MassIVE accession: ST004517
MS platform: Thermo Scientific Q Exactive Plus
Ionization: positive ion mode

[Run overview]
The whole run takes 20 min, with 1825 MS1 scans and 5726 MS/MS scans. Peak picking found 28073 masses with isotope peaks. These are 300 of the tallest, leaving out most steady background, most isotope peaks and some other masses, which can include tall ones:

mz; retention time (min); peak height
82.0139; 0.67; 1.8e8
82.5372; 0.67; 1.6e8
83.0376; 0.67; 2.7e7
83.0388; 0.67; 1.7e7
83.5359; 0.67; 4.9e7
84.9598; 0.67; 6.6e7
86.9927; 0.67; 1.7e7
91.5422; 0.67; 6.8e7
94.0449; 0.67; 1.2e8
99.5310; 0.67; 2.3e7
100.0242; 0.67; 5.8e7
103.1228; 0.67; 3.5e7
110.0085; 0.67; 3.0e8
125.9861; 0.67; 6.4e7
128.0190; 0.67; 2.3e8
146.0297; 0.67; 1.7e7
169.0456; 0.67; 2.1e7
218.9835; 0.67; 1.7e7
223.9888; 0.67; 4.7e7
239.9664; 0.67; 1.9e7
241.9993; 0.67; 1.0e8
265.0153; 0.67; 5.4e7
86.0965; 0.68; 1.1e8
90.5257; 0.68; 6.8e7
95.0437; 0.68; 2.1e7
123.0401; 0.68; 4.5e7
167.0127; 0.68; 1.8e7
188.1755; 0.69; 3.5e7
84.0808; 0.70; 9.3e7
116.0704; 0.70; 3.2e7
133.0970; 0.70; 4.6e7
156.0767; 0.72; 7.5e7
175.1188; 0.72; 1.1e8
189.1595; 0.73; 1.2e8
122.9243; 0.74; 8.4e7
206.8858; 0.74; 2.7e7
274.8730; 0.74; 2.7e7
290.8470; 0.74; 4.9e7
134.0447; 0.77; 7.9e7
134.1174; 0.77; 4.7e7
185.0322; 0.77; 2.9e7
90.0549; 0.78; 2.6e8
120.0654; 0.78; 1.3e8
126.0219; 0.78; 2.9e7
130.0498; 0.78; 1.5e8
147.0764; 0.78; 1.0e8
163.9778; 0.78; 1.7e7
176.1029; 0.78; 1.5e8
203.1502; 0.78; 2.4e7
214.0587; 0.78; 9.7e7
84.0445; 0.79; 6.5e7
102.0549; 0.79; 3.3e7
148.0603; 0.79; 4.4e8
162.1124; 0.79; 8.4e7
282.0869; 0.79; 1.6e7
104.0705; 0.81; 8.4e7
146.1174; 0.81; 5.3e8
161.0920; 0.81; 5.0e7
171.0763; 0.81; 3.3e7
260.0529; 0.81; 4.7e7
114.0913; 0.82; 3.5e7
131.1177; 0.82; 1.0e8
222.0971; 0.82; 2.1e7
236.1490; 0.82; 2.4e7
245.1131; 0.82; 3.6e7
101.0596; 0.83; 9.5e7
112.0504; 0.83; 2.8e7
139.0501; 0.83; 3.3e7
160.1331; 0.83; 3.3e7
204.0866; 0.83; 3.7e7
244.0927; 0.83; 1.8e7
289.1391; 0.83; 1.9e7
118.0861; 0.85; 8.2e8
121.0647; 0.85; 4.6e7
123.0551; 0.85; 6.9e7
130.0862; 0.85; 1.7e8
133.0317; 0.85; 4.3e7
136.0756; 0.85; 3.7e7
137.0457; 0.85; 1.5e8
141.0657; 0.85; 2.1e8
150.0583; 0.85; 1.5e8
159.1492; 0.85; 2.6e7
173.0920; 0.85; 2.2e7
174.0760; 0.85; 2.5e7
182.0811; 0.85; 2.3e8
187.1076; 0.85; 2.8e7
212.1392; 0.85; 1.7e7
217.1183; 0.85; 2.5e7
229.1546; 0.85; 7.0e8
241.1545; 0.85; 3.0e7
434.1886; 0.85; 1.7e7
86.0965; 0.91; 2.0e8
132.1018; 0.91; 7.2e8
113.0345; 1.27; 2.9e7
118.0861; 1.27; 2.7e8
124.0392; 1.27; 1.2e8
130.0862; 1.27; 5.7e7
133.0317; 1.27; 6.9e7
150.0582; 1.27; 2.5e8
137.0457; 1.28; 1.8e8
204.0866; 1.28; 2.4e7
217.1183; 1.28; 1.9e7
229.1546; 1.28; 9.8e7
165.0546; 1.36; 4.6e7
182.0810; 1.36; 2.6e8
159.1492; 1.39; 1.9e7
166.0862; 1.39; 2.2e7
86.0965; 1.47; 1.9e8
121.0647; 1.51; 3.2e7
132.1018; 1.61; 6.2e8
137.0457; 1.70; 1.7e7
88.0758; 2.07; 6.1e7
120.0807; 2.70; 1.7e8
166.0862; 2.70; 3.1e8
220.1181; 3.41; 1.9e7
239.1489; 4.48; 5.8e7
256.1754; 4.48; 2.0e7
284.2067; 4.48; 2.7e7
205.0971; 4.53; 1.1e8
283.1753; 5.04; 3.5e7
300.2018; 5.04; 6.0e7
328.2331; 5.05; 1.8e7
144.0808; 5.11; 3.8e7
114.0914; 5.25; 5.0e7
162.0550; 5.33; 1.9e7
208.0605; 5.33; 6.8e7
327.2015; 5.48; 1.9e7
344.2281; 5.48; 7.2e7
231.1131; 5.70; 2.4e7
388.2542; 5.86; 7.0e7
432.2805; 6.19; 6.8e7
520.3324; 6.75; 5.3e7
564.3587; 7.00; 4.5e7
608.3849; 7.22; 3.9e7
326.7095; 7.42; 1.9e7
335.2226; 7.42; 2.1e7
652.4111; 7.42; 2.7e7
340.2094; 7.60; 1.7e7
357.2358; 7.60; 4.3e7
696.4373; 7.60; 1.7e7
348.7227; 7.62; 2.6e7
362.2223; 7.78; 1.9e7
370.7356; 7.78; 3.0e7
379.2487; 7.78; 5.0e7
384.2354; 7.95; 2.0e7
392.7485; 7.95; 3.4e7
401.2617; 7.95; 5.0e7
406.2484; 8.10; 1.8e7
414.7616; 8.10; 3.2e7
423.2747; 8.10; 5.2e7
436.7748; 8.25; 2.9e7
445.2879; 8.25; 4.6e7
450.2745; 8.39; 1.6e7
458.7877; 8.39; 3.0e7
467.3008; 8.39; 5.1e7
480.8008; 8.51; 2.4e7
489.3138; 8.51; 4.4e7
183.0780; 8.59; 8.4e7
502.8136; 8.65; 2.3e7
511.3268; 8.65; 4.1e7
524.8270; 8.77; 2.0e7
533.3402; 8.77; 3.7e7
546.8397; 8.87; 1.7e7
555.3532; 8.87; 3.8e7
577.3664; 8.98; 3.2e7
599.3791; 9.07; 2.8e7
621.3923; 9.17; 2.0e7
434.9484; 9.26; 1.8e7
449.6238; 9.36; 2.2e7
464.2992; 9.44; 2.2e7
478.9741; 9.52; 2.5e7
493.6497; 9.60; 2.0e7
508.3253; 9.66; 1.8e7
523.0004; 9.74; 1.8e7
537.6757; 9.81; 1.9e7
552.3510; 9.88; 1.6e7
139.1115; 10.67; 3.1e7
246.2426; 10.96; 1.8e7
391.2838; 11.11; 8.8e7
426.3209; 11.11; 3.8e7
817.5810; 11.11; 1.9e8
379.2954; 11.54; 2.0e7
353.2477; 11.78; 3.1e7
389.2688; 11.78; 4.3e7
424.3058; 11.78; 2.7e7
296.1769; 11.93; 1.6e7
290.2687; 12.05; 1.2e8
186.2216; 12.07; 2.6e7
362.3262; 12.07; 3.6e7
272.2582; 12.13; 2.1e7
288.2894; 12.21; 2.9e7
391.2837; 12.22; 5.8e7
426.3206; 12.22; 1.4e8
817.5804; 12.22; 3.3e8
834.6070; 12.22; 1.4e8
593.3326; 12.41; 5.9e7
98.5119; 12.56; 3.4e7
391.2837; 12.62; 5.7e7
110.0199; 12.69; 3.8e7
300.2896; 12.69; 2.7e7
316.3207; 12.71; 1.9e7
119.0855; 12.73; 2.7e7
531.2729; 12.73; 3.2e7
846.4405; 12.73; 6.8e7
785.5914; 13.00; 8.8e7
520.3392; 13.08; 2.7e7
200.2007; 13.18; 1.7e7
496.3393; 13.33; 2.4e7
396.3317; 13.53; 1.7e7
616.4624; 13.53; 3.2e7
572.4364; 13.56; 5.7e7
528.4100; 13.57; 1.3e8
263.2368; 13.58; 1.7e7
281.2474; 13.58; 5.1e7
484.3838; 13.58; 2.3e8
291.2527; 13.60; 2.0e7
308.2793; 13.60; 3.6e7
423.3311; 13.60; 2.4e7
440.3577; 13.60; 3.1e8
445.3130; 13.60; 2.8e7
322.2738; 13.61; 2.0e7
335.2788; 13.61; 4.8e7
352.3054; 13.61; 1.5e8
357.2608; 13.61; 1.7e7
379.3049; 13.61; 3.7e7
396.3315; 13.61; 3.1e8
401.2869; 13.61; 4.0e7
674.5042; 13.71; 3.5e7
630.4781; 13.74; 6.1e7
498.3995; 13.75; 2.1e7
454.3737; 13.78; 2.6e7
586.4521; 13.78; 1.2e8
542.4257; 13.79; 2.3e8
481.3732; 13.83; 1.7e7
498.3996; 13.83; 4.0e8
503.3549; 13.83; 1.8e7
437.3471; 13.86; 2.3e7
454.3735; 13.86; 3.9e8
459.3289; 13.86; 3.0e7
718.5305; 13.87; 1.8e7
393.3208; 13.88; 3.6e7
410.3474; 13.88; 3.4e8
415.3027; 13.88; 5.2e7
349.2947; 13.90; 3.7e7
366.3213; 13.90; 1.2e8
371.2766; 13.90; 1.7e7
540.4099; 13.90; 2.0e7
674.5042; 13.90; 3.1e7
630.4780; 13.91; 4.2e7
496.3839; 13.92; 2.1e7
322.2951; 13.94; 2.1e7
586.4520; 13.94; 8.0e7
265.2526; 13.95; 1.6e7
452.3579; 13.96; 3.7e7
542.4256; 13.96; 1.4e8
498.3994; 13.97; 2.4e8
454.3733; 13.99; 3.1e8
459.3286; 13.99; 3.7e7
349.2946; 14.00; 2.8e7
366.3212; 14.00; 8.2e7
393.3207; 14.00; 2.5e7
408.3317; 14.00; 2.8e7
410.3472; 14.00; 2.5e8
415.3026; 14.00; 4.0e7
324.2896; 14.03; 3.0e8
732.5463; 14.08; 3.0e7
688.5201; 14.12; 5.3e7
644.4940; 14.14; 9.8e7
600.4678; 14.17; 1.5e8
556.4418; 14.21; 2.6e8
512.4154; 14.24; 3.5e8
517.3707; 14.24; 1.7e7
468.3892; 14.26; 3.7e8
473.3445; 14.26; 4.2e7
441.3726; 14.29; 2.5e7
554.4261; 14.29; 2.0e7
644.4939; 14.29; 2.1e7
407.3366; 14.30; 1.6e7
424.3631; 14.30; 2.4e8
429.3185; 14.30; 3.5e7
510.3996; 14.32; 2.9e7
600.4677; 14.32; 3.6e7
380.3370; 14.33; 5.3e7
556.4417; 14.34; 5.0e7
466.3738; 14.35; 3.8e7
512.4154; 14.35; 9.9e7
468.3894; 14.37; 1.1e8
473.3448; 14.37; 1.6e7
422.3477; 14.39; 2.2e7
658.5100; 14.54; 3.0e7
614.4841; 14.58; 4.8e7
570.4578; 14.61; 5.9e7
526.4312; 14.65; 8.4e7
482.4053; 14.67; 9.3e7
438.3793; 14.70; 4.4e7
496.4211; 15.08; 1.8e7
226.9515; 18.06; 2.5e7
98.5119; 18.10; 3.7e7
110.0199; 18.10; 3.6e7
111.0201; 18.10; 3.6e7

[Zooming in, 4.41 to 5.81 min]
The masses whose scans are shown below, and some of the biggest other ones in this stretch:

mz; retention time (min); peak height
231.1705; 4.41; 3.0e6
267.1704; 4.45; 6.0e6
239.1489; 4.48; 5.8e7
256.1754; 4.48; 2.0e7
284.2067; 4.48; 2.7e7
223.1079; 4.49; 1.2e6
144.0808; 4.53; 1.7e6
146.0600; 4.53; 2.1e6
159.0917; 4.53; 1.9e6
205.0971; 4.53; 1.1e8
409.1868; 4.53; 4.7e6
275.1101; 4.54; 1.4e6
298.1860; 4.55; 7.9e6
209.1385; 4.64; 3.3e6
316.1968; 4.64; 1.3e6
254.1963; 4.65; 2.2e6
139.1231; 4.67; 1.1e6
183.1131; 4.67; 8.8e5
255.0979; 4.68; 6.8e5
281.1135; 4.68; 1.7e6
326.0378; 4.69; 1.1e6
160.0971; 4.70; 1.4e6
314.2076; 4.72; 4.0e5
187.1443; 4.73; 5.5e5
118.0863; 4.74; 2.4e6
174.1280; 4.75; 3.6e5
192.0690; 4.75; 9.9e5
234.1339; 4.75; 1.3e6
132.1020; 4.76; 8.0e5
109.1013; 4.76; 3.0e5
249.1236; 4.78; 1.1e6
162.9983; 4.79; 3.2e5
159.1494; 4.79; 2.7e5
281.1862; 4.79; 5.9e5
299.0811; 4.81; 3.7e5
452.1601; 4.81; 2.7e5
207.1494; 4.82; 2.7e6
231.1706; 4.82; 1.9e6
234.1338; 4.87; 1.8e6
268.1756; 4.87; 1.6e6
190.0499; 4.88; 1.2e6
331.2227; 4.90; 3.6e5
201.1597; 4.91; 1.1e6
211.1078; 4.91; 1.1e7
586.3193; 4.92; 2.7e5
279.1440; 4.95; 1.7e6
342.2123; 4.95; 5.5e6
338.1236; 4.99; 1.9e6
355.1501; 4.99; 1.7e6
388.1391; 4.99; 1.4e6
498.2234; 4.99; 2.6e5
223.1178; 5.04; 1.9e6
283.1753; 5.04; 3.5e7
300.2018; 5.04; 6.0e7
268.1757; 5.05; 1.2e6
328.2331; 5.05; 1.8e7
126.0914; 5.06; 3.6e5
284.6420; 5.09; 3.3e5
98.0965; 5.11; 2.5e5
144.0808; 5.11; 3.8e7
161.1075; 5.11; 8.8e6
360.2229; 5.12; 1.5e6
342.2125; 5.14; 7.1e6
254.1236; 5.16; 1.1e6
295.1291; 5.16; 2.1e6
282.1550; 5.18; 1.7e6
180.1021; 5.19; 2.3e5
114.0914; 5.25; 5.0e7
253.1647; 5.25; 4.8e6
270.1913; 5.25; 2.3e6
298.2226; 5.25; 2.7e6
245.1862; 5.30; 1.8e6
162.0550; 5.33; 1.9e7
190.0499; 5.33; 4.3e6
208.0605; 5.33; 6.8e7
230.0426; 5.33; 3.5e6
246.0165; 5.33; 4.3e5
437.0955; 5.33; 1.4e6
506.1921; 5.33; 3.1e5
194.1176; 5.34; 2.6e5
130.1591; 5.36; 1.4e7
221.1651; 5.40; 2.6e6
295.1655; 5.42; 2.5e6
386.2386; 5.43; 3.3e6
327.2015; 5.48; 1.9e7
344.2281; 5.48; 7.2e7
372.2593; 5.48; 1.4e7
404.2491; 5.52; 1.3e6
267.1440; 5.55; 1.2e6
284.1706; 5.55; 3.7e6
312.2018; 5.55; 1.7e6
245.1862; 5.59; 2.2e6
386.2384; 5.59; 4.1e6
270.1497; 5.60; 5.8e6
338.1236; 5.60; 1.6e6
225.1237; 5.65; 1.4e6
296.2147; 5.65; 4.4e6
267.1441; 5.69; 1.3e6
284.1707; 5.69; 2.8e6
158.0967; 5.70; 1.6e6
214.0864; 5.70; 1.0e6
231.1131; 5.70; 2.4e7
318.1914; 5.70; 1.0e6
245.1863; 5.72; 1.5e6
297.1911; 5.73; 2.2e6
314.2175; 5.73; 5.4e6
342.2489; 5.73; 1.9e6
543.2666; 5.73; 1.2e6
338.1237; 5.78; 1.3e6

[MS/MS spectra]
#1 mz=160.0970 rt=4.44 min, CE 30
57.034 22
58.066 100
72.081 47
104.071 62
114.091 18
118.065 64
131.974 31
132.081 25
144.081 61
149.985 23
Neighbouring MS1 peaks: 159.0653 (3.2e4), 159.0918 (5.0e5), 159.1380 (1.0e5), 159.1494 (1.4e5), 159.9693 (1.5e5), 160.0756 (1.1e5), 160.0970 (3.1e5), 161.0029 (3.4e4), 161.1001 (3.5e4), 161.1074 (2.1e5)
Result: Likely formula C7H13NO3 ([M+H]+, ion C7H14NO3+).

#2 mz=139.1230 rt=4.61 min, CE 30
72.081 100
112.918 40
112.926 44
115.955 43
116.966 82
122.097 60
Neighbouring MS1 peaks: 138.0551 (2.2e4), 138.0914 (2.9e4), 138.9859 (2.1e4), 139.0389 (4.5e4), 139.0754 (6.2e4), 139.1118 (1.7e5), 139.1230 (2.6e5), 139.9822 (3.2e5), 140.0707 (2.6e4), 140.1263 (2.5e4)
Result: The ion is C8H15N2+. This scan alone may not settle the call. Some main peaks are unassigned, so the spectrum may be mixed. The spectrum may be mixed.

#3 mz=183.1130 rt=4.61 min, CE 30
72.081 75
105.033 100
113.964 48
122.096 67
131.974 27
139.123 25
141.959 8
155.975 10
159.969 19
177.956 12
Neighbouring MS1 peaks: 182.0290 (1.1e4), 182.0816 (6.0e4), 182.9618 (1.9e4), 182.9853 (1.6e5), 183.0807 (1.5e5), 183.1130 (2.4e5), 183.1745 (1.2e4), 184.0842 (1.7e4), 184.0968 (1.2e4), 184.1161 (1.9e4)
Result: The ion is C9H15N2O2+. Another ion of the same compound would help confirm this.
Annotated peaks:
  m/z 139.123 C8H15N2+ loss of CO2
  m/z 122.096 C8H12N+ loss of CH3NO2
  m/z 105.033 C7H5O+
  m/z 72.081 C4H10N+

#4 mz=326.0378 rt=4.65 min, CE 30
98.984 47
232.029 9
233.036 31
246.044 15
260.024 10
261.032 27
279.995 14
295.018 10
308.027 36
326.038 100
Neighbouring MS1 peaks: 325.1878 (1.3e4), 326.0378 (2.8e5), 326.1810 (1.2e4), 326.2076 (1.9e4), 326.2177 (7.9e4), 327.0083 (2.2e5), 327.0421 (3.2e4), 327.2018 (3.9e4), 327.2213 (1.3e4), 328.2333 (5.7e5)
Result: Tentative composition C11H12N5O3S2+.
Annotated peaks:
  m/z 326.038 precursor
  m/z 308.027 C11H10N5O2S2+ loss of H2O
  m/z 295.018 C10H9N5O2S2+•
  m/z 279.995 C9H6N5O2S2+ loss of C2H6O
  m/z 261.032 C10H7N5O2S+•
  m/z 260.024 C10H6N5O2S+
  m/z 246.044 C10H8N5OS+ loss of CH4O2S
  m/z 233.036 C9H7N5OS+•
  m/z 232.029 C9H6N5OS+ loss of C2H6O2S

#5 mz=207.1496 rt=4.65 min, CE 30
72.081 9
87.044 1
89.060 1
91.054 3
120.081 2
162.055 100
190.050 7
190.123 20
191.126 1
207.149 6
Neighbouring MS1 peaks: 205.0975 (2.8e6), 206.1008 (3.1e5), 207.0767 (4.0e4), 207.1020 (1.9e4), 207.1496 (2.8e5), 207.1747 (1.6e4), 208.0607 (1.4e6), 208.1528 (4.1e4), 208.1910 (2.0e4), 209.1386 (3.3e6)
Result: The ion is C12H19N2O+. This scan alone may not settle the call. Some main peaks are unassigned, so the spectrum may be mixed.

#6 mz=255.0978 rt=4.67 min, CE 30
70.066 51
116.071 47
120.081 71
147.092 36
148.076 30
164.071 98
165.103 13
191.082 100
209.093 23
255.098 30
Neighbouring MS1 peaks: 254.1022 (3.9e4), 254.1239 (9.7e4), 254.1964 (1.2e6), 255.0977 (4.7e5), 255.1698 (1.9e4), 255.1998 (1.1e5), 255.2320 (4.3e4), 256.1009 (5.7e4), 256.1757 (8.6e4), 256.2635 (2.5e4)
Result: The ion is C11H15N2O5+. Likely class: Carboxylic acids and derivatives.
Annotated peaks:
  m/z 255.098 precursor
  m/z 209.093 C10H13N2O3+ loss of CH2O2
  m/z 191.082 C10H11N2O2+ loss of CH2O2 + H2O
  m/z 165.103 C9H13N2O+ loss of C2H2O4
  m/z 164.071 C9H10NO2+ loss of C2H5NO3
  m/z 148.076 C9H10NO+
  m/z 147.092 C9H11N2+
  m/z 120.081 C8H10N+
  m/z 116.071 C5H10NO2+
  m/z 70.066 C4H8N+

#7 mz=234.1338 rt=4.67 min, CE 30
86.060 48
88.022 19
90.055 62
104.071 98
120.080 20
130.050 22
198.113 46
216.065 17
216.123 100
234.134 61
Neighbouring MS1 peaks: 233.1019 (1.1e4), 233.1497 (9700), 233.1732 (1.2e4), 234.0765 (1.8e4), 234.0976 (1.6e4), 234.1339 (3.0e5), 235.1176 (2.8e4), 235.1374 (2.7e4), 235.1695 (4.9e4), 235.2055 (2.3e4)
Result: [M+H]+ of C10H19NO5; a weak lead is Hopantenic acid, CC(C)(CO)C(O)C(=O)NCCCC(=O)O or something close to it.
Chance of each structure for C10H19NO5 [M+H]+:
  0.34 Hopantenic acid, CC(C)(CO)C(O)C(=O)NCCCC(=O)O
  0.29 CC(CNC(=O)C(O)C(C)(C)CO)C(=O)O
  0.03 CC(CC(=O)O)NC(=O)C(O)C(C)(C)CO
  0.34 something else
Annotated peaks:
  m/z 234.134 precursor
  m/z 216.123 C10H18NO4+ loss of H2O
  m/z 198.113 C10H16NO3+ loss of 2 H2O
  m/z 130.050 C5H8NO3+
  m/z 120.080 C8H10N+
  m/z 104.071 C4H10NO2+
  m/z 90.055 C3H8NO2+
  m/z 86.060 C4H8NO+

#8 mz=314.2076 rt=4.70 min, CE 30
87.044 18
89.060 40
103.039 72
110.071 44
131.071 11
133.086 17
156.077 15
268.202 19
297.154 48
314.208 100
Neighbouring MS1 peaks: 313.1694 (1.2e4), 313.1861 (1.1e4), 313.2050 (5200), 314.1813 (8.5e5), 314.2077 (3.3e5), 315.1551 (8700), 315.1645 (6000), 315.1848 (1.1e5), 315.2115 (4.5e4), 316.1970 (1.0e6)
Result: Tentative composition C15H28N3O4+. The spectrum may be mixed.
Annotated peaks:
  m/z 314.208 precursor
  m/z 268.202 C14H26N3O2+ loss of CH2O2
  m/z 156.077 C6H10N3O2+
  m/z 131.071 C6H11O3+
  m/z 110.071 C5H8N3+
  m/z 103.039 C4H7O3+
  m/z 87.044 C4H7O2+

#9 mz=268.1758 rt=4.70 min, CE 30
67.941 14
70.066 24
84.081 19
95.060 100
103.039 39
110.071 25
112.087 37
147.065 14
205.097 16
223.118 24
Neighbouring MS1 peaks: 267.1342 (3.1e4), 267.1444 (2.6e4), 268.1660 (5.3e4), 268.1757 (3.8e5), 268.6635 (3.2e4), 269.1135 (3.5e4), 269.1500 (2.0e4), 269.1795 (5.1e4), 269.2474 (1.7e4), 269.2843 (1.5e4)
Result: Losses from the precursor: C2H7N to 223.118. By mass alone: 112.087 C5H10N3+, 110.071 C5H8N3+, 95.060 C5H7N2+. Possible markers: 110.071 (histidine immonium). Formula: undetermined. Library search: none.

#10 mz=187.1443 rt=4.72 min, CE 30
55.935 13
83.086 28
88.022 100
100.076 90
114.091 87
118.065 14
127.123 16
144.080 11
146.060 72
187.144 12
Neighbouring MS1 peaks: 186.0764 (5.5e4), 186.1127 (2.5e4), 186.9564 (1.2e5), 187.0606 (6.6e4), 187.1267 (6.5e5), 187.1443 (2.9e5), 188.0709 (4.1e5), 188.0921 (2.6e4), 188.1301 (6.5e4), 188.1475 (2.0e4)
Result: The ion is C9H19N2O2+. Likely class: Carboxylic acids and derivatives. This scan alone may not settle the call. The spectrum may be mixed.
Annotated peaks:
  m/z 187.144 precursor
  m/z 127.123 C7H15N2+ loss of C2H4O2
  m/z 114.091 C6H12NO+ loss of C3H7NO
  m/z 100.076 C5H10NO+ loss of C4H9NO
  m/z 83.086 C6H11+

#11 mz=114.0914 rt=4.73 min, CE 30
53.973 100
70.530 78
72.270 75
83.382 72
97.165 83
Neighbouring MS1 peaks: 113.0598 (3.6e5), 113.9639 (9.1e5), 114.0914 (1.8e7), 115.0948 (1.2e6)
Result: Tentative composition C6H12NO+. This scan alone may not settle the call. Some main peaks are unassigned, so the spectrum may be mixed.

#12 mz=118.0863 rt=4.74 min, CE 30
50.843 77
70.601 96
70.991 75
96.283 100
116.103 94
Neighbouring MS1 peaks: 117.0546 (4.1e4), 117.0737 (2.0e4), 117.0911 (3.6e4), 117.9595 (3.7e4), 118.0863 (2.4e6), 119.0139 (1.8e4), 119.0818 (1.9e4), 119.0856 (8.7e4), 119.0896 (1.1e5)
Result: Tentative composition C5H12NO2+. This scan alone may not settle the call. Some main peaks are unassigned, so the spectrum may be mixed.

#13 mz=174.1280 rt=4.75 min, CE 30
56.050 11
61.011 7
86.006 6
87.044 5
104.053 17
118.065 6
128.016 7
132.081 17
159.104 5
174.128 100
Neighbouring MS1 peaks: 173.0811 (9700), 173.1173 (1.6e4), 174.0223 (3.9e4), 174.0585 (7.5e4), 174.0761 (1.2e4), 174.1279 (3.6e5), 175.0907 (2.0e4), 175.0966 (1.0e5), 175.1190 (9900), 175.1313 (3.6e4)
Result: The ion is C12H16N+.

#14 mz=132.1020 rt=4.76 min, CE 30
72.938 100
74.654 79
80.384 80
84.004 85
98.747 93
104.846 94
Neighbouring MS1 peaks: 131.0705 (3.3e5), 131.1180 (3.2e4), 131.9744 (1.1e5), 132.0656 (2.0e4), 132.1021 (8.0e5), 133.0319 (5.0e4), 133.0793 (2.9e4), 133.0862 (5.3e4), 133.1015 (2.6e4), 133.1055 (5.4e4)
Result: The ion is C6H14NO2+. Some main peaks are unassigned, so the spectrum may be mixed.

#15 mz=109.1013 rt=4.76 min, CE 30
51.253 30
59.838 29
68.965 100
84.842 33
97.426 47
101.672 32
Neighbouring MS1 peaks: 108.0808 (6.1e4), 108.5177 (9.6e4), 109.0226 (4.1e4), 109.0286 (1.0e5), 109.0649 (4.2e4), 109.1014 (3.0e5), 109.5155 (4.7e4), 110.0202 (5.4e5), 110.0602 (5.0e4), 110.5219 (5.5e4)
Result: Tentative composition C8H13+. Possibly formed in the source. Some main peaks are unassigned, so the spectrum may be mixed. The spectrum may be mixed.

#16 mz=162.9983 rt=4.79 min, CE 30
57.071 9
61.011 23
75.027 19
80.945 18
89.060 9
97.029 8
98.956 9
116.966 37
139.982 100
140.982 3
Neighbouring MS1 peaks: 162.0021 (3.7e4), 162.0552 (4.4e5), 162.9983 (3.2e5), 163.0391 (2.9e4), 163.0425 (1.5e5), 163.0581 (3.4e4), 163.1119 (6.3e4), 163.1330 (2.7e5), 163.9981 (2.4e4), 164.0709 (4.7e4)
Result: Reads as inorganic or metal-containing ion. The spectrum may be mixed.

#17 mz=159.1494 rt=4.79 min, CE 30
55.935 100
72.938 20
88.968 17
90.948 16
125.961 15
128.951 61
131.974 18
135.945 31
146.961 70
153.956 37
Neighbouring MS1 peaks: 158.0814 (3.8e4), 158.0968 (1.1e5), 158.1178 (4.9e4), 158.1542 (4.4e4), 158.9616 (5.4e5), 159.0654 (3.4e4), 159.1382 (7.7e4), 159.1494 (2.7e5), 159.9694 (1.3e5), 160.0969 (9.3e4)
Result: Tentative composition C8H19N2O+. Possibly formed in the source. Some main peaks are unassigned, so the spectrum may be mixed. The spectrum may be mixed.

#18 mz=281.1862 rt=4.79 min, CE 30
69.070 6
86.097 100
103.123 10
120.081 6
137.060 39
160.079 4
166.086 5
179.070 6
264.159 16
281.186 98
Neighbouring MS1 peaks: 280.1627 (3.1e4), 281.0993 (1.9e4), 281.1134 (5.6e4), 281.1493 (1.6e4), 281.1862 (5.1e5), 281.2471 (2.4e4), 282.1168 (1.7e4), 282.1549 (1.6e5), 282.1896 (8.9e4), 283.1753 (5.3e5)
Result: Likely formula C15H24N2O3 ([M+H]+, ion C15H25N2O3+). Likely class: Phenols.
Chance of each structure for C15H24N2O3 [M+H]+:
  0.21 COc1cc(CCC(=O)NCCCCCN)ccc1O (in silico)
  0.79 something else
Annotated peaks:
  m/z 281.186 precursor
  m/z 264.159 C15H22NO3+ loss of NH3
  m/z 179.070 C10H11O3+
  m/z 166.086 C9H12NO2+
  m/z 137.060 C8H9O2+
  m/z 120.081 C8H10N+
  m/z 103.123 C5H15N2+
  m/z 86.097 C5H12N+
  m/z 69.070 C5H9+

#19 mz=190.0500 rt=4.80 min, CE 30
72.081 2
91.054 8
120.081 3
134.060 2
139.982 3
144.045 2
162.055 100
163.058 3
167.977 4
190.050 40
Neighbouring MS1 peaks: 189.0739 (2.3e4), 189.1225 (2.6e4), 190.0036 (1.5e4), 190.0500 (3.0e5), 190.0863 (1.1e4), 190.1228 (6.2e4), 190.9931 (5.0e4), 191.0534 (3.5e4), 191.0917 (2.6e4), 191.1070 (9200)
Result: [M+H]+ of C10H7NO3; a weak lead is Kynurenic acid, O=C(O)c1cc(=O)c2ccccc2[nH]1 or something close to it. Likely class: Quinolines and derivatives.
Chance of each structure for C10H7NO3 [M+H]+:
  0.41 Kynurenic acid, O=C(O)c1cc(=O)c2ccccc2[nH]1
  0.05 8-hydroxy-2-quinolinecarboxylic acid, O=C(O)c1ccc2cccc(O)c2n1
  0.54 something else
Annotated peaks:
  m/z 190.050 precursor
  m/z 162.055 C9H8NO2+ loss of CO
  m/z 91.054 C7H7+ loss of C3HNO3

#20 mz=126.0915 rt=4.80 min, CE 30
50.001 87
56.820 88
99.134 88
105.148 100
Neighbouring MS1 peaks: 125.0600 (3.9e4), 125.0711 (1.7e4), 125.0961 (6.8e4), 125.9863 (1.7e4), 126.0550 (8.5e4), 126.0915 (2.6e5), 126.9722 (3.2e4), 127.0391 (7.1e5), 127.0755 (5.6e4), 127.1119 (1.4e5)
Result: Tentative composition C7H12NO+. This scan alone may not settle the call. Some main peaks are unassigned, so the spectrum may be mixed.

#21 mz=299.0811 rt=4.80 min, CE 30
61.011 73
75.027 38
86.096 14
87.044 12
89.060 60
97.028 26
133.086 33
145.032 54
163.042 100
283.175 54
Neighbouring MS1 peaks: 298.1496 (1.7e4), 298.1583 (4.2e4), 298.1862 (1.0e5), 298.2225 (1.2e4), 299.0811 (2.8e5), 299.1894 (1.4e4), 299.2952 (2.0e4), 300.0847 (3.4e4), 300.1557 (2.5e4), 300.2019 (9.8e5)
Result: Tentative: 5'-Methylthioinosine (C11H14N4O4S, [M+H]+), CSCC1OC(n2cnc3c(=O)nc[nH]c32)C(O)C1O, or a close isomer. Belongs to Nucleosides, nucleotides, and analogues > 5-deoxyribonucleosides.
Annotated peaks:
  m/z 163.042 C6H11O3S+
  m/z 145.032 C6H9O2S+
  m/z 97.028 C5H5O2+
  m/z 75.027 C3H7S+
  m/z 61.011 C2H5S+

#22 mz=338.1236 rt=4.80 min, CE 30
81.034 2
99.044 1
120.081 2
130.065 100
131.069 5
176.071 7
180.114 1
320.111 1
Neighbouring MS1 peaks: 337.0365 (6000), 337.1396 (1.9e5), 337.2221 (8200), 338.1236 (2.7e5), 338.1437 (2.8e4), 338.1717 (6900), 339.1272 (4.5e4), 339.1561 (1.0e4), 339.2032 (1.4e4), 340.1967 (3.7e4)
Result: [M+H]+ of C16H19NO7; a weak lead is 1-DL-(Indole-3-acetyl)-myo-inositol, O=C(Cc1c[nH]c2ccccc12)OC1C(O)C(O)C(O)C(O)C1O or something close to it. Likely class: Indoles and derivatives.
Chance of each structure for C16H19NO7 [M+H]+:
  0.14 1-DL-(Indole-3-acetyl)-myo-inositol, O=C(Cc1c[nH]c2ccccc12)OC1C(O)C(O)C(O)C(O)C1O
  0.14 Iaa-glucose, O=C(Cc1c[nH]c2ccccc12)OC1OC(CO)C(O)C(O)C1O
  0.72 something else
Annotated peaks:
  m/z 176.071 C10H10NO2+
  m/z 130.065 C9H8N+

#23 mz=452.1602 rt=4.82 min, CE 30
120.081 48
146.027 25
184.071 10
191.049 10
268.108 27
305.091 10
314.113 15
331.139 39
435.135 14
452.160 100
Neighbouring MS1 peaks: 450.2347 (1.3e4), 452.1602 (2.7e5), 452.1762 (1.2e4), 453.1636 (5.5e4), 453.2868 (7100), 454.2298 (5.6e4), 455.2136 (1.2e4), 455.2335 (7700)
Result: The ion is C19H26N5O6S+.
Annotated peaks:
  m/z 452.160 precursor
  m/z 331.139 C16H19N4O4+
  m/z 184.071 C7H10N3O3+
  m/z 146.027 C5H8NO2S+
  m/z 120.081 C8H10N+

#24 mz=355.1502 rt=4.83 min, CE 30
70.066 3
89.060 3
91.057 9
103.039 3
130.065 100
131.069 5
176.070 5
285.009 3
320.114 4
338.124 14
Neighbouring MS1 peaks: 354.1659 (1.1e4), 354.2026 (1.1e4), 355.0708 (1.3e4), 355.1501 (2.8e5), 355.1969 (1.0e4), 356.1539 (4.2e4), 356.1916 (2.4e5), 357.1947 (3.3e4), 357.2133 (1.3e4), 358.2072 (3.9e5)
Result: Elutes with scan 22, and together they fit one molecule, C16H19NO7, as [M+H]+ there and [M+NH4]+ here. [M+NH4]+ of C16H19NO7; a weak lead is 1-DL-(Indole-3-acetyl)-myo-inositol, O=C(Cc1c[nH]c2ccccc12)OC1C(O)C(O)C(O)C(O)C1O or something close to it. Likely class: Indoles and derivatives.
Chance of each structure for C16H19NO7 [M+NH4]+:
  0.29 1-DL-(Indole-3-acetyl)-myo-inositol, O=C(Cc1c[nH]c2ccccc12)OC1C(O)C(O)C(O)C(O)C1O
  0.03 Iaa-glucose, O=C(Cc1c[nH]c2ccccc12)OC1OC(CO)C(O)C(O)C1O
  0.68 something else
Annotated peaks:
  m/z 338.124 C16H20NO7+ loss of NH3
  m/z 320.114 C16H18NO6+ loss of H2O + NH3
  m/z 176.070 C10H10NO2+
  m/z 130.065 C9H8N+

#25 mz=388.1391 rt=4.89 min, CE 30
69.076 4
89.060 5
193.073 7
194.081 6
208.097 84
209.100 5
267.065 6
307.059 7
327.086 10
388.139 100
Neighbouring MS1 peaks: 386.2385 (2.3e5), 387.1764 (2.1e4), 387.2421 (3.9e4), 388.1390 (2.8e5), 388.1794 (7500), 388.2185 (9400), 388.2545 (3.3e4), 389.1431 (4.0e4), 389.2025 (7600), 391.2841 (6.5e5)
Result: Likely formula C20H21NO7 ([M+H]+, ion C20H22NO7+).
Chance of each structure for C20H21NO7 [M+H]+:
  0.12 COc1ccc2c(c1O)C(=O)OC2C1c2c(cc(O)c(O)c2OC)CCN1C (in silico)
  0.03 COc1c(O)ccc2c1C(=O)OC2C1c2c(cc(O)c(O)c2OC)CCN1C (in silico)
  0.85 something else
Annotated peaks:
  m/z 388.139 precursor
  m/z 327.086 C18H15O6+ loss of C2H7NO
  m/z 267.065 C16H11O4+
  m/z 208.097 C11H14NO3+
  m/z 194.081 C10H12NO3+
  m/z 89.060 C4H9O2+

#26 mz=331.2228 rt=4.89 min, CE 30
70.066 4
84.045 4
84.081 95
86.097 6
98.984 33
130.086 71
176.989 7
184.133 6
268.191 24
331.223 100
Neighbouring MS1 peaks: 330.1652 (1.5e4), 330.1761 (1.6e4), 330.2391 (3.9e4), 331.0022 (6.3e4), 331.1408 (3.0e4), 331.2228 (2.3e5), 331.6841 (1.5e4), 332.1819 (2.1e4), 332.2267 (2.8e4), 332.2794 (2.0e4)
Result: Likely formula C16H30N2O5 ([M+H]+, ion C16H31N2O5+).
Chance of each structure for C16H30N2O5 [M+H]+:
  0.07 NCCCCC(NC(=O)CCCCCCCCC(=O)O)C(=O)O (in silico)
  0.05 NC(CCCCNC(=O)CCCCCCCCC(=O)O)C(=O)O (in silico)
  0.88 something else
Annotated peaks:
  m/z 331.223 precursor
  m/z 268.191 C15H26NO3+ loss of CH5NO2
  m/z 184.133 C10H18NO2+
  m/z 130.086 C6H12NO2+
  m/z 86.097 C5H12N+
  m/z 84.081 C5H10N+
  m/z 84.045 C4H6NO+
  m/z 70.066 C4H8N+

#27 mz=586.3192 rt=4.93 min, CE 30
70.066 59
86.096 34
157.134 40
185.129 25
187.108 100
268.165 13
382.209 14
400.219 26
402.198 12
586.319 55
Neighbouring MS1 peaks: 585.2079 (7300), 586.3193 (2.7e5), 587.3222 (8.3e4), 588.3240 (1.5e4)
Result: Likely formula C25H43N7O9 ([M+H]+, ion C25H44N7O9+). Likely class: Polypeptides.
Annotated peaks:
  m/z 586.319 precursor
  m/z 402.198 C16H28N5O7+
  m/z 400.219 C17H30N5O6+
  m/z 382.209 C17H28N5O5+
  m/z 268.165 C13H22N3O3+
  m/z 187.108 C8H15N2O3+
  m/z 185.129 C9H17N2O2+
  m/z 157.134 C8H17N2O+
  m/z 86.096 C5H12N+
  m/z 70.066 C4H8N+

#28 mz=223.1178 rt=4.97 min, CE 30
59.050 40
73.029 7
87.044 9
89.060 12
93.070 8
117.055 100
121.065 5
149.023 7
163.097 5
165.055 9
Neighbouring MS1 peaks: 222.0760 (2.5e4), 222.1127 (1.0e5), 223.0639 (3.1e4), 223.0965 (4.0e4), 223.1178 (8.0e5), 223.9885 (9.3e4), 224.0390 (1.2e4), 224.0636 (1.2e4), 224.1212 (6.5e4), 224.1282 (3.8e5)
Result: Likely formula C9H18O6 ([M+H]+, ion C9H19O6+).
Chance of each structure for C9H18O6 [M+H]+:
  0.09 methyl 2-[2-[2-(2-hydroxyethoxy)ethoxy]ethoxy]acetate, COC(=O)COCCOCCOCCO
  0.04 2-[2-(2-hydroxyethoxy)ethoxy]ethyl 2-methoxyacetate, COCC(=O)OCCOCCOCCO
  0.87 something else
Annotated peaks:
  m/z 163.097 C7H15O4+ loss of C2H4O2
  m/z 121.065 C8H9O+
  m/z 117.055 C5H9O3+
  m/z 93.070 C7H9+
  m/z 89.060 C4H9O2+
  m/z 87.044 C4H7O2+
  m/z 73.029 C3H5O2+
  m/z 59.050 C3H7O+

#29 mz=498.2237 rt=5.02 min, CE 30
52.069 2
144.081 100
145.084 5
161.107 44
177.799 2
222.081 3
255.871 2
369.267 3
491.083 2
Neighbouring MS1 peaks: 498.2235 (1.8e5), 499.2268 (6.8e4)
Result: Tentative formulas, best first: C26H32N3O7+ 0.62; C27H36N3O2S2+ 0.08. Top candidate: [M+H]+ of C26H31N3O7. If C26H32N3O7+: assigned ions: 161.107 C10H13N2+, 144.081 C10H10N+. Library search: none.

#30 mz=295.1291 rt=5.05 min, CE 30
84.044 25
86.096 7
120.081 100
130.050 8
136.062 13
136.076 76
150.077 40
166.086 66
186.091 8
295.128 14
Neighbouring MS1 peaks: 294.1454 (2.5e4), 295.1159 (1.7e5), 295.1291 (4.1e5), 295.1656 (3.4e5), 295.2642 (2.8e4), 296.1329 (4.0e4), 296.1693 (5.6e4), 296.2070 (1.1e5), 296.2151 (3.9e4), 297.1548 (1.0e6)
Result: C14H18N2O5, [M+H]+: Glutamylphenylalanine or an isomer (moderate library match). NC(CCC(=O)NC(Cc1ccccc1)C(=O)O)C(=O)O. Class: Organic acids and derivatives > Carboxylic acids and derivatives.
Annotated peaks:
  m/z 295.128 precursor
  m/z 186.091 C12H12NO+
  m/z 166.086 C9H12NO2+
  m/z 130.050 C5H8NO3+
  m/z 120.081 C8H10N+
  m/z 84.044 C4H6NO+

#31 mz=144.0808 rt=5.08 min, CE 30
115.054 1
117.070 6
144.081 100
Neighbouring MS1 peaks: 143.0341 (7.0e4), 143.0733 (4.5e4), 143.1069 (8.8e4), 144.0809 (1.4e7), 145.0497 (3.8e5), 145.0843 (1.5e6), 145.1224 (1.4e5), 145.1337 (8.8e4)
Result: The ion is C10H10N+.
Annotated peaks:
  m/z 144.081 precursor
  m/z 117.070 C9H9+ loss of HCN
  m/z 115.054 C9H7+ loss of CH3N

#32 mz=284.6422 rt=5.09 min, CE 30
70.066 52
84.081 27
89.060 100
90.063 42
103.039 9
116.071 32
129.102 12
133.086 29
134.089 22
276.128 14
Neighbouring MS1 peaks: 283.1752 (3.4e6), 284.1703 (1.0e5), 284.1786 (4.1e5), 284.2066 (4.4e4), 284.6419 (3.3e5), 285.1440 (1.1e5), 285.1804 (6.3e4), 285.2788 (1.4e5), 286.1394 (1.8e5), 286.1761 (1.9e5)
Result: By mass alone: 84.081 C5H10N+, 70.066 C4H8N+. Possible markers: 84.081 (lysine or pipecolate immonium), 70.066 (proline immonium). Formula: undetermined. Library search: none. The spectrum may be mixed.

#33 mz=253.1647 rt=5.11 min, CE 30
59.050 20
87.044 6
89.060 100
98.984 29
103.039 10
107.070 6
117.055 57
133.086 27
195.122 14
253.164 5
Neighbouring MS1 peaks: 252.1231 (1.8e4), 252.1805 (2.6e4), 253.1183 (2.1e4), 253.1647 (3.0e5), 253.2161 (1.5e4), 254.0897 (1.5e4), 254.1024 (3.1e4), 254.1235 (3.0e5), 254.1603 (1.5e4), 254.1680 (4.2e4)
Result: The ion is C11H25O6+. Likely class: Organooxygen compounds.
Annotated peaks:
  m/z 253.164 precursor
  m/z 195.122 C8H19O5+ loss of C3H6O
  m/z 117.055 C5H9O3+
  m/z 107.070 C4H11O3+
  m/z 103.039 C4H7O3+
  m/z 89.060 C4H9O2+
  m/z 87.044 C4H7O2+
  m/z 59.050 C3H7O+

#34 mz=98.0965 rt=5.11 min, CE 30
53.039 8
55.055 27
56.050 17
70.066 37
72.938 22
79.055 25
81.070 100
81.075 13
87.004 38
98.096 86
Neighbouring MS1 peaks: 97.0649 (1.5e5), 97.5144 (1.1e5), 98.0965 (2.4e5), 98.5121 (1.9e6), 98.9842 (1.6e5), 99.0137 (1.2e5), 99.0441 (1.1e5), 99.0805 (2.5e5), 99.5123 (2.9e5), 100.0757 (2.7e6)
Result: The ion is C6H12N+.
Annotated peaks:
  m/z 98.096 precursor
  m/z 81.070 C6H9+ loss of NH3
  m/z 70.066 C4H8N+ loss of C2H4
  m/z 56.050 C3H6N+ loss of C3H6
  m/z 55.055 C4H7+ loss of C2H5N
  m/z 53.039 C4H5+ loss of C2H7N

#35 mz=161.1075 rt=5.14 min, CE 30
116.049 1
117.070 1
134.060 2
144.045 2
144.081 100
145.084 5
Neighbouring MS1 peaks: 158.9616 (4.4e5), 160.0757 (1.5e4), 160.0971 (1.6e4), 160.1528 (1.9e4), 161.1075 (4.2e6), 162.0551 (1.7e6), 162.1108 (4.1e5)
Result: The ion is C10H13N2+.
Annotated peaks:
  m/z 144.081 C10H10N+ loss of NH3

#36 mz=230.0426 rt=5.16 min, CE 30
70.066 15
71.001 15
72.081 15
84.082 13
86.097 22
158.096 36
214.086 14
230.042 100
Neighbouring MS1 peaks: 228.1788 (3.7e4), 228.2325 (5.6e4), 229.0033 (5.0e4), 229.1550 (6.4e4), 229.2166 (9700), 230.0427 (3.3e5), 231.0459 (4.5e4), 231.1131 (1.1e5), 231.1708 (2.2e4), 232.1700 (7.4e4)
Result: Tentative composition C10H9NNaO4+. Another ion of the same compound would help confirm this.

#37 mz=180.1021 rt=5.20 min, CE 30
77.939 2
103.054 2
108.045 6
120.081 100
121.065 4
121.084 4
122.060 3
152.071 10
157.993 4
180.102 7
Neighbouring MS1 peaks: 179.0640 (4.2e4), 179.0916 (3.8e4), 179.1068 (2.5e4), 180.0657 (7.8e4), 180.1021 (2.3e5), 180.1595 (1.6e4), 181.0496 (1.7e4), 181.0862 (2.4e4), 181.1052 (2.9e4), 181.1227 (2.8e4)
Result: Likely formula C10H13NO2 ([M+H]+, ion C10H14NO2+).
Chance of each structure for C10H13NO2 [M+H]+:
  0.06 N-[4-(2-hydroxyethyl)phenyl]acetamide, CC(=O)Nc1ccc(CCO)cc1
  0.04 Methyl l-phenylalaninate, COC(=O)C(N)Cc1ccccc1
  0.90 something else
Annotated peaks:
  m/z 180.102 precursor
  m/z 152.071 C8H10NO2+ loss of C2H4
  m/z 121.065 C8H9O+ loss of C2H5NO
  m/z 120.081 C8H10N+ loss of C2H4O2
  m/z 108.045 C6H6NO+ loss of C4H8O

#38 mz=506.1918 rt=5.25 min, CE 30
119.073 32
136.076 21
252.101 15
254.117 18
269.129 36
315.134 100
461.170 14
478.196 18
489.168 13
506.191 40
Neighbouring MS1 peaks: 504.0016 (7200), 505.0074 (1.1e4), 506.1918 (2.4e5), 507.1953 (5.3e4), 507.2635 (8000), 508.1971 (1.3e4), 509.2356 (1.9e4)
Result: Likely formula C27H27N3O7 ([M+H]+, ion C27H28N3O7+). Likely class: Carboxylic acids and derivatives.
Chance of each structure for C27H27N3O7 [M+H]+:
  0.14 NC1Cc2ccc(O)c(c2)Oc2ccc(cc2)CC(C(=O)O)NC(=O)C(Cc2ccc(O)cc2)NC1=O (in silico)
  0.03 NC1Cc2ccc(cc2)Oc2cc(ccc2O)CC(C(=O)O)N=C(O)C(Cc2ccc(O)cc2)N=C1O (in silico)
  0.83 something else
Annotated peaks:
  m/z 506.191 precursor
  m/z 478.196 C26H28N3O6+ loss of CO
  m/z 461.170 C26H25N2O6+ loss of CH3NO
  m/z 315.134 C17H19N2O4+
  m/z 269.129 C16H17N2O2+
  m/z 254.117 C16H16NO2+
  m/z 252.101 C16H14NO2+
  m/z 136.076 C8H10NO+
  m/z 119.073 C8H9N+•

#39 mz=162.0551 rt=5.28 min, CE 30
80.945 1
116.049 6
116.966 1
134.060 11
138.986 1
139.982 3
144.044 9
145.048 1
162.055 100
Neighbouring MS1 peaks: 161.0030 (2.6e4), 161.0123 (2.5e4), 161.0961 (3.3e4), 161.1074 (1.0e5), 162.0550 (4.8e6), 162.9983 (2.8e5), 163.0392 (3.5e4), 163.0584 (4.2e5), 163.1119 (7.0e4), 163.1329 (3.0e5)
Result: The ion is C9H8NO2+. Possibly formed in the source.
Annotated peaks:
  m/z 162.055 precursor
  m/z 144.044 C9H6NO+ loss of H2O
  m/z 134.060 C8H8NO+ loss of CO
  m/z 116.049 C8H6N+ loss of CH2O2

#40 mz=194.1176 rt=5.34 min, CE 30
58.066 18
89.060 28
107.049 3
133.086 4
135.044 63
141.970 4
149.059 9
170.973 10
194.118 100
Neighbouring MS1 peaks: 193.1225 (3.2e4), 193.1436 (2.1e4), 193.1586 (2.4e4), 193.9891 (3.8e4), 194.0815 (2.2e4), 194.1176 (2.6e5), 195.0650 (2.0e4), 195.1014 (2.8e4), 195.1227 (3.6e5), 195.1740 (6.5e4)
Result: Losses from the precursor: C2H7N to 149.059, C3H9N to 135.044. By mass alone: 107.049 C7H7O+, 89.060 C4H9O2+. Possible markers: 89.060 (polyethylene glycol unit). Formula: undetermined. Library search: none.

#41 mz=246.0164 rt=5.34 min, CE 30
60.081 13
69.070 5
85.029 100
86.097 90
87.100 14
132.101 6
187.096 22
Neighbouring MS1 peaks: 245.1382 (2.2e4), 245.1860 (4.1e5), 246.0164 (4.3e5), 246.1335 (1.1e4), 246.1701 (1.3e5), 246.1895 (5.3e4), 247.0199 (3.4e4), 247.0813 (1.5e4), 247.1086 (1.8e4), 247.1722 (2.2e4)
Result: Comes out with scan 36, and together they fit one molecule, C10H9NO4, as [M+Na]+ there and [M+K]+ here. That would make the ion C10H9KNO4+.

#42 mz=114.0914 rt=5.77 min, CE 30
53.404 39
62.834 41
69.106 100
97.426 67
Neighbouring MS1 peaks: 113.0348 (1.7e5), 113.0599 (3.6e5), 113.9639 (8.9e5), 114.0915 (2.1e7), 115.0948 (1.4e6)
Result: Tentative composition C6H12NO+. This scan alone may not settle the call. Some main peaks are unassigned, so the spectrum may be mixed.

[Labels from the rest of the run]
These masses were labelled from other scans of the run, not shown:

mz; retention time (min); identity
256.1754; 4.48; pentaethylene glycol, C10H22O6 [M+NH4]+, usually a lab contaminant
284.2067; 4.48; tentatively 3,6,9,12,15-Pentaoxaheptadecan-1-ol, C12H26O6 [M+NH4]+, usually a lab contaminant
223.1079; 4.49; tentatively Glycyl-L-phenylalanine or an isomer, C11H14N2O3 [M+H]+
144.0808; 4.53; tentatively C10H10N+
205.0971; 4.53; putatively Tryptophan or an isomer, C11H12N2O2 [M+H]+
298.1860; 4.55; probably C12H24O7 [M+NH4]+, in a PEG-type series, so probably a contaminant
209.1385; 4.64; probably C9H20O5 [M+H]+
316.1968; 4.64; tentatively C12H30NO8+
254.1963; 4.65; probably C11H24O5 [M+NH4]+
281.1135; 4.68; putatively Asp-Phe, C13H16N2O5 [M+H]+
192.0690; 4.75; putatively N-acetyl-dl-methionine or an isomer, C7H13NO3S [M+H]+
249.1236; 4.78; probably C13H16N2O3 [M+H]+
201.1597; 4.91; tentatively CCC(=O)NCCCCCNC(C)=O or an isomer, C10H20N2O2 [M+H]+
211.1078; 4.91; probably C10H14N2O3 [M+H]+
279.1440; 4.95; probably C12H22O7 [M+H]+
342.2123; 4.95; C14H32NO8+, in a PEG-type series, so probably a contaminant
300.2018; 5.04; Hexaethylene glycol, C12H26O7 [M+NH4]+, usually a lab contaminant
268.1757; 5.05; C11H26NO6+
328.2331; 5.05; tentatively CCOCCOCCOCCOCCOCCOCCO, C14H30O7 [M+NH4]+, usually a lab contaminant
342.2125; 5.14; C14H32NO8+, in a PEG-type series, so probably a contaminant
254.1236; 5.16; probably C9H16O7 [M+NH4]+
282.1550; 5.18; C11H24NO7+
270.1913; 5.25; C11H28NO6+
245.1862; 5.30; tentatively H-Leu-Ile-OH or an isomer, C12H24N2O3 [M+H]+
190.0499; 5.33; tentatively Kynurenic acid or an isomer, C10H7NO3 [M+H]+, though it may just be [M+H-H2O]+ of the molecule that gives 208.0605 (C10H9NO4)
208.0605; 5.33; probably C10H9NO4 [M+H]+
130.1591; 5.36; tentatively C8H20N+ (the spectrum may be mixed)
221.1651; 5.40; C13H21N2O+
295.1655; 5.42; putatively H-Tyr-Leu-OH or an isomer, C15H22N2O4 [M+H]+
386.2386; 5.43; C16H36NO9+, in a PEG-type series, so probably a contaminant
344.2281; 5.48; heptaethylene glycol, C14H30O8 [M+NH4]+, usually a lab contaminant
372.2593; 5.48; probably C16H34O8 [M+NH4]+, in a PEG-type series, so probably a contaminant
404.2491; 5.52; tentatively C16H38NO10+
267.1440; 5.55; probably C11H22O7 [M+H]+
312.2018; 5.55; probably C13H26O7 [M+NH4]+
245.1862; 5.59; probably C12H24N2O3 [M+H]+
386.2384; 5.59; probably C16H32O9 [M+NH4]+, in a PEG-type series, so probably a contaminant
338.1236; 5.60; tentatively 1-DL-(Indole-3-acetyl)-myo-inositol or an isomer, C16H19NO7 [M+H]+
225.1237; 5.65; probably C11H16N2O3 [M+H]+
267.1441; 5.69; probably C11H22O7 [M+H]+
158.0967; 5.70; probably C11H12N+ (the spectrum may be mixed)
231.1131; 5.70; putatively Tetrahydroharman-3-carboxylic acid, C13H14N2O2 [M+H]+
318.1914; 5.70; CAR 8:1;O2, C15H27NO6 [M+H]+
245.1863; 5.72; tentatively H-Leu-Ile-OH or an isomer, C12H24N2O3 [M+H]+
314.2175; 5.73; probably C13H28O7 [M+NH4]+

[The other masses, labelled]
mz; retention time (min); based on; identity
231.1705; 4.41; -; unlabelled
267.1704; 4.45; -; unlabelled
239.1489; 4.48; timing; probably [M+H]+ of the molecule that gives 256.1754 (pentaethylene glycol), usually a lab contaminant
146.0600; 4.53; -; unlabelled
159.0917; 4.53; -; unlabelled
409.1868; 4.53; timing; probably [2M+H]+ of the molecule that gives 205.0971 (putatively Tryptophan or an isomer)
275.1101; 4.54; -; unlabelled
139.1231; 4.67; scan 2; probably C8H15N2+ (the spectrum may be mixed)
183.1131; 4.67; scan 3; probably C9H15N2O2+
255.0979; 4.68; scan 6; C11H15N2O5+
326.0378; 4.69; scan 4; tentatively C11H12N5O3S2+
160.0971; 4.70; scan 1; probably C7H13NO3 [M+H]+
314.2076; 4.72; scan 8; tentatively C15H28N3O4+ (the spectrum may be mixed)
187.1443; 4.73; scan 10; probably C9H19N2O2+ (the spectrum may be mixed)
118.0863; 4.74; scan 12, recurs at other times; tentatively C5H12NO2+ (the spectrum may be mixed) (perhaps background, or a peak's tail)
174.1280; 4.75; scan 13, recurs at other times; probably C12H16N+ (perhaps background, or a peak's tail)
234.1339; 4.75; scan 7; tentatively Hopantenic acid or an isomer, C10H19NO5 [M+H]+
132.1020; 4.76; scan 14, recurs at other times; probably C6H14NO2+ (the spectrum may be mixed) (perhaps background, or a peak's tail)
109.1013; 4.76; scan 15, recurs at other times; tentatively C8H13+ (the spectrum may be mixed) (perhaps background, or a peak's tail)
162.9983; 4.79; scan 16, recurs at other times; probably an inorganic or metal-containing ion (perhaps background, or a peak's tail)
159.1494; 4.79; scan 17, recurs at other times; tentatively C8H19N2O+ (the spectrum may be mixed) (perhaps background, or a peak's tail)
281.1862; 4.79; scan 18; probably C15H24N2O3 [M+H]+
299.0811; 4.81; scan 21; tentatively 5'-Methylthioinosine or an isomer, C11H14N4O4S [M+H]+
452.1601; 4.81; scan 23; C19H26N5O6S+
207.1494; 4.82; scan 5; probably C12H19N2O+ (the spectrum may be mixed)
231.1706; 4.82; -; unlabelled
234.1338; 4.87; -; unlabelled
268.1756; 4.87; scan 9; unlabelled
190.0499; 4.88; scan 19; tentatively Kynurenic acid or an isomer, C10H7NO3 [M+H]+
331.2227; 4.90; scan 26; probably C16H30N2O5 [M+H]+
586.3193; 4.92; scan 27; probably C25H43N7O9 [M+H]+
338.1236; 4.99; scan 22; tentatively 1-DL-(Indole-3-acetyl)-myo-inositol or an isomer, C16H19NO7 [M+H]+
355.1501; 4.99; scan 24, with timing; probably [M+NH4]+ of the molecule that gives 338.1236 (tentatively 1-DL-(Indole-3-acetyl)-myo-inositol or an isomer)
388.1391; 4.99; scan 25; probably C20H21NO7 [M+H]+
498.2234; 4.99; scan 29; unlabelled
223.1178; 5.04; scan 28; probably C9H18O6 [M+H]+
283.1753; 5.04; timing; probably [M+H]+ of the molecule that gives 300.2018 (Hexaethylene glycol), usually a lab contaminant
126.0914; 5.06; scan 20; tentatively C7H12NO+ (the spectrum may be mixed)
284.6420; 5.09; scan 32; unlabelled
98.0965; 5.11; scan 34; C6H12N+
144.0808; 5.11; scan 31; C10H10N+
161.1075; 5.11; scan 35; C10H13N2+
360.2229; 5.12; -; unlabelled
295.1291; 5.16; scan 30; tentatively Glutamylphenylalanine or an isomer, C14H18N2O5 [M+H]+
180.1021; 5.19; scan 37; probably C10H13NO2 [M+H]+
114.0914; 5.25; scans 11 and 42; tentatively C6H12NO+ (the spectrum may be mixed)
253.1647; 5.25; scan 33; C11H25O6+
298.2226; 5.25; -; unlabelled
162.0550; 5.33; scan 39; C9H8NO2+
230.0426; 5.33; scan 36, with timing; probably [M+Na]+ of the molecule that gives 208.0605 (C10H9NO4)
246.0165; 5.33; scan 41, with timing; probably [M+K]+ of the molecule that gives 208.0605 (C10H9NO4)
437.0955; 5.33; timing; probably [2M+Na]+ of the molecule that gives 208.0605 (C10H9NO4)
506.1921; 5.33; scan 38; probably C27H27N3O7 [M+H]+
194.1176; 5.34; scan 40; unlabelled
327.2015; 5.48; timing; probably [M+H]+ of the molecule that gives 344.2281 (heptaethylene glycol), usually a lab contaminant
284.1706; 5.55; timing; probably [M+NH4]+ of the molecule that gives 267.1440 (C11H22O7)
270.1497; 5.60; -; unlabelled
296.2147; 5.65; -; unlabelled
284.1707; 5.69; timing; probably [M+NH4]+ of the molecule that gives 267.1441 (C11H22O7)
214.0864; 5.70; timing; probably [M+H-NH3]+ of the molecule that gives 231.1131 (putatively Tetrahydroharman-3-carboxylic acid)
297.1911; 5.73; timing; probably [M+H]+ of the molecule that gives 314.2175 (C13H28O7)
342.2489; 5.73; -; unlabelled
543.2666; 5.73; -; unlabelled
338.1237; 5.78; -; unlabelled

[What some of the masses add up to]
- At 4.48 min, 2 masses probably come from one molecule, pentaethylene glycol (C10H22O6), usually a lab contaminant: 256.1754 [M+NH4]+ and 239.1489 [M+H]+.
- At 4.53 min, 2 masses probably come from one molecule, putatively Tryptophan or an isomer (C11H12N2O2): 205.0971 [M+H]+ and 409.1868 [2M+H]+.
- At 4.99 min, 2 masses probably come from one molecule, tentatively 1-DL-(Indole-3-acetyl)-myo-inositol or an isomer (C16H19NO7): 338.1236 [M+H]+ and 355.1501 [M+NH4]+.
- At 5.04 min, 2 masses probably come from one molecule, Hexaethylene glycol (C12H26O7), usually a lab contaminant: 300.2018 [M+NH4]+ and 283.1753 [M+H]+.
- At 5.33 min, 4 masses probably come from one molecule, C10H9NO4: 208.0605 [M+H]+, 230.0426 [M+Na]+, 246.0165 [M+K]+ and 437.0955 [2M+Na]+.
- At 5.48 min, 2 masses probably come from one molecule, heptaethylene glycol (C14H30O8), usually a lab contaminant: 344.2281 [M+NH4]+ and 327.2015 [M+H]+.
- At 5.55 min, 2 masses probably come from one molecule, C11H22O7: 267.1440 [M+H]+ and 284.1706 [M+NH4]+.
- At 5.69 min, 2 masses probably come from one molecule, C11H22O7: 267.1441 [M+H]+ and 284.1707 [M+NH4]+.
- At 5.70 min, 2 masses probably come from one molecule, putatively Tetrahydroharman-3-carboxylic acid (C13H14N2O2): 231.1131 [M+H]+ and 214.0864 [M+H-NH3]+.
- At 5.73 min, 2 masses probably come from one molecule, C13H28O7: 314.2175 [M+NH4]+ and 297.1911 [M+H]+.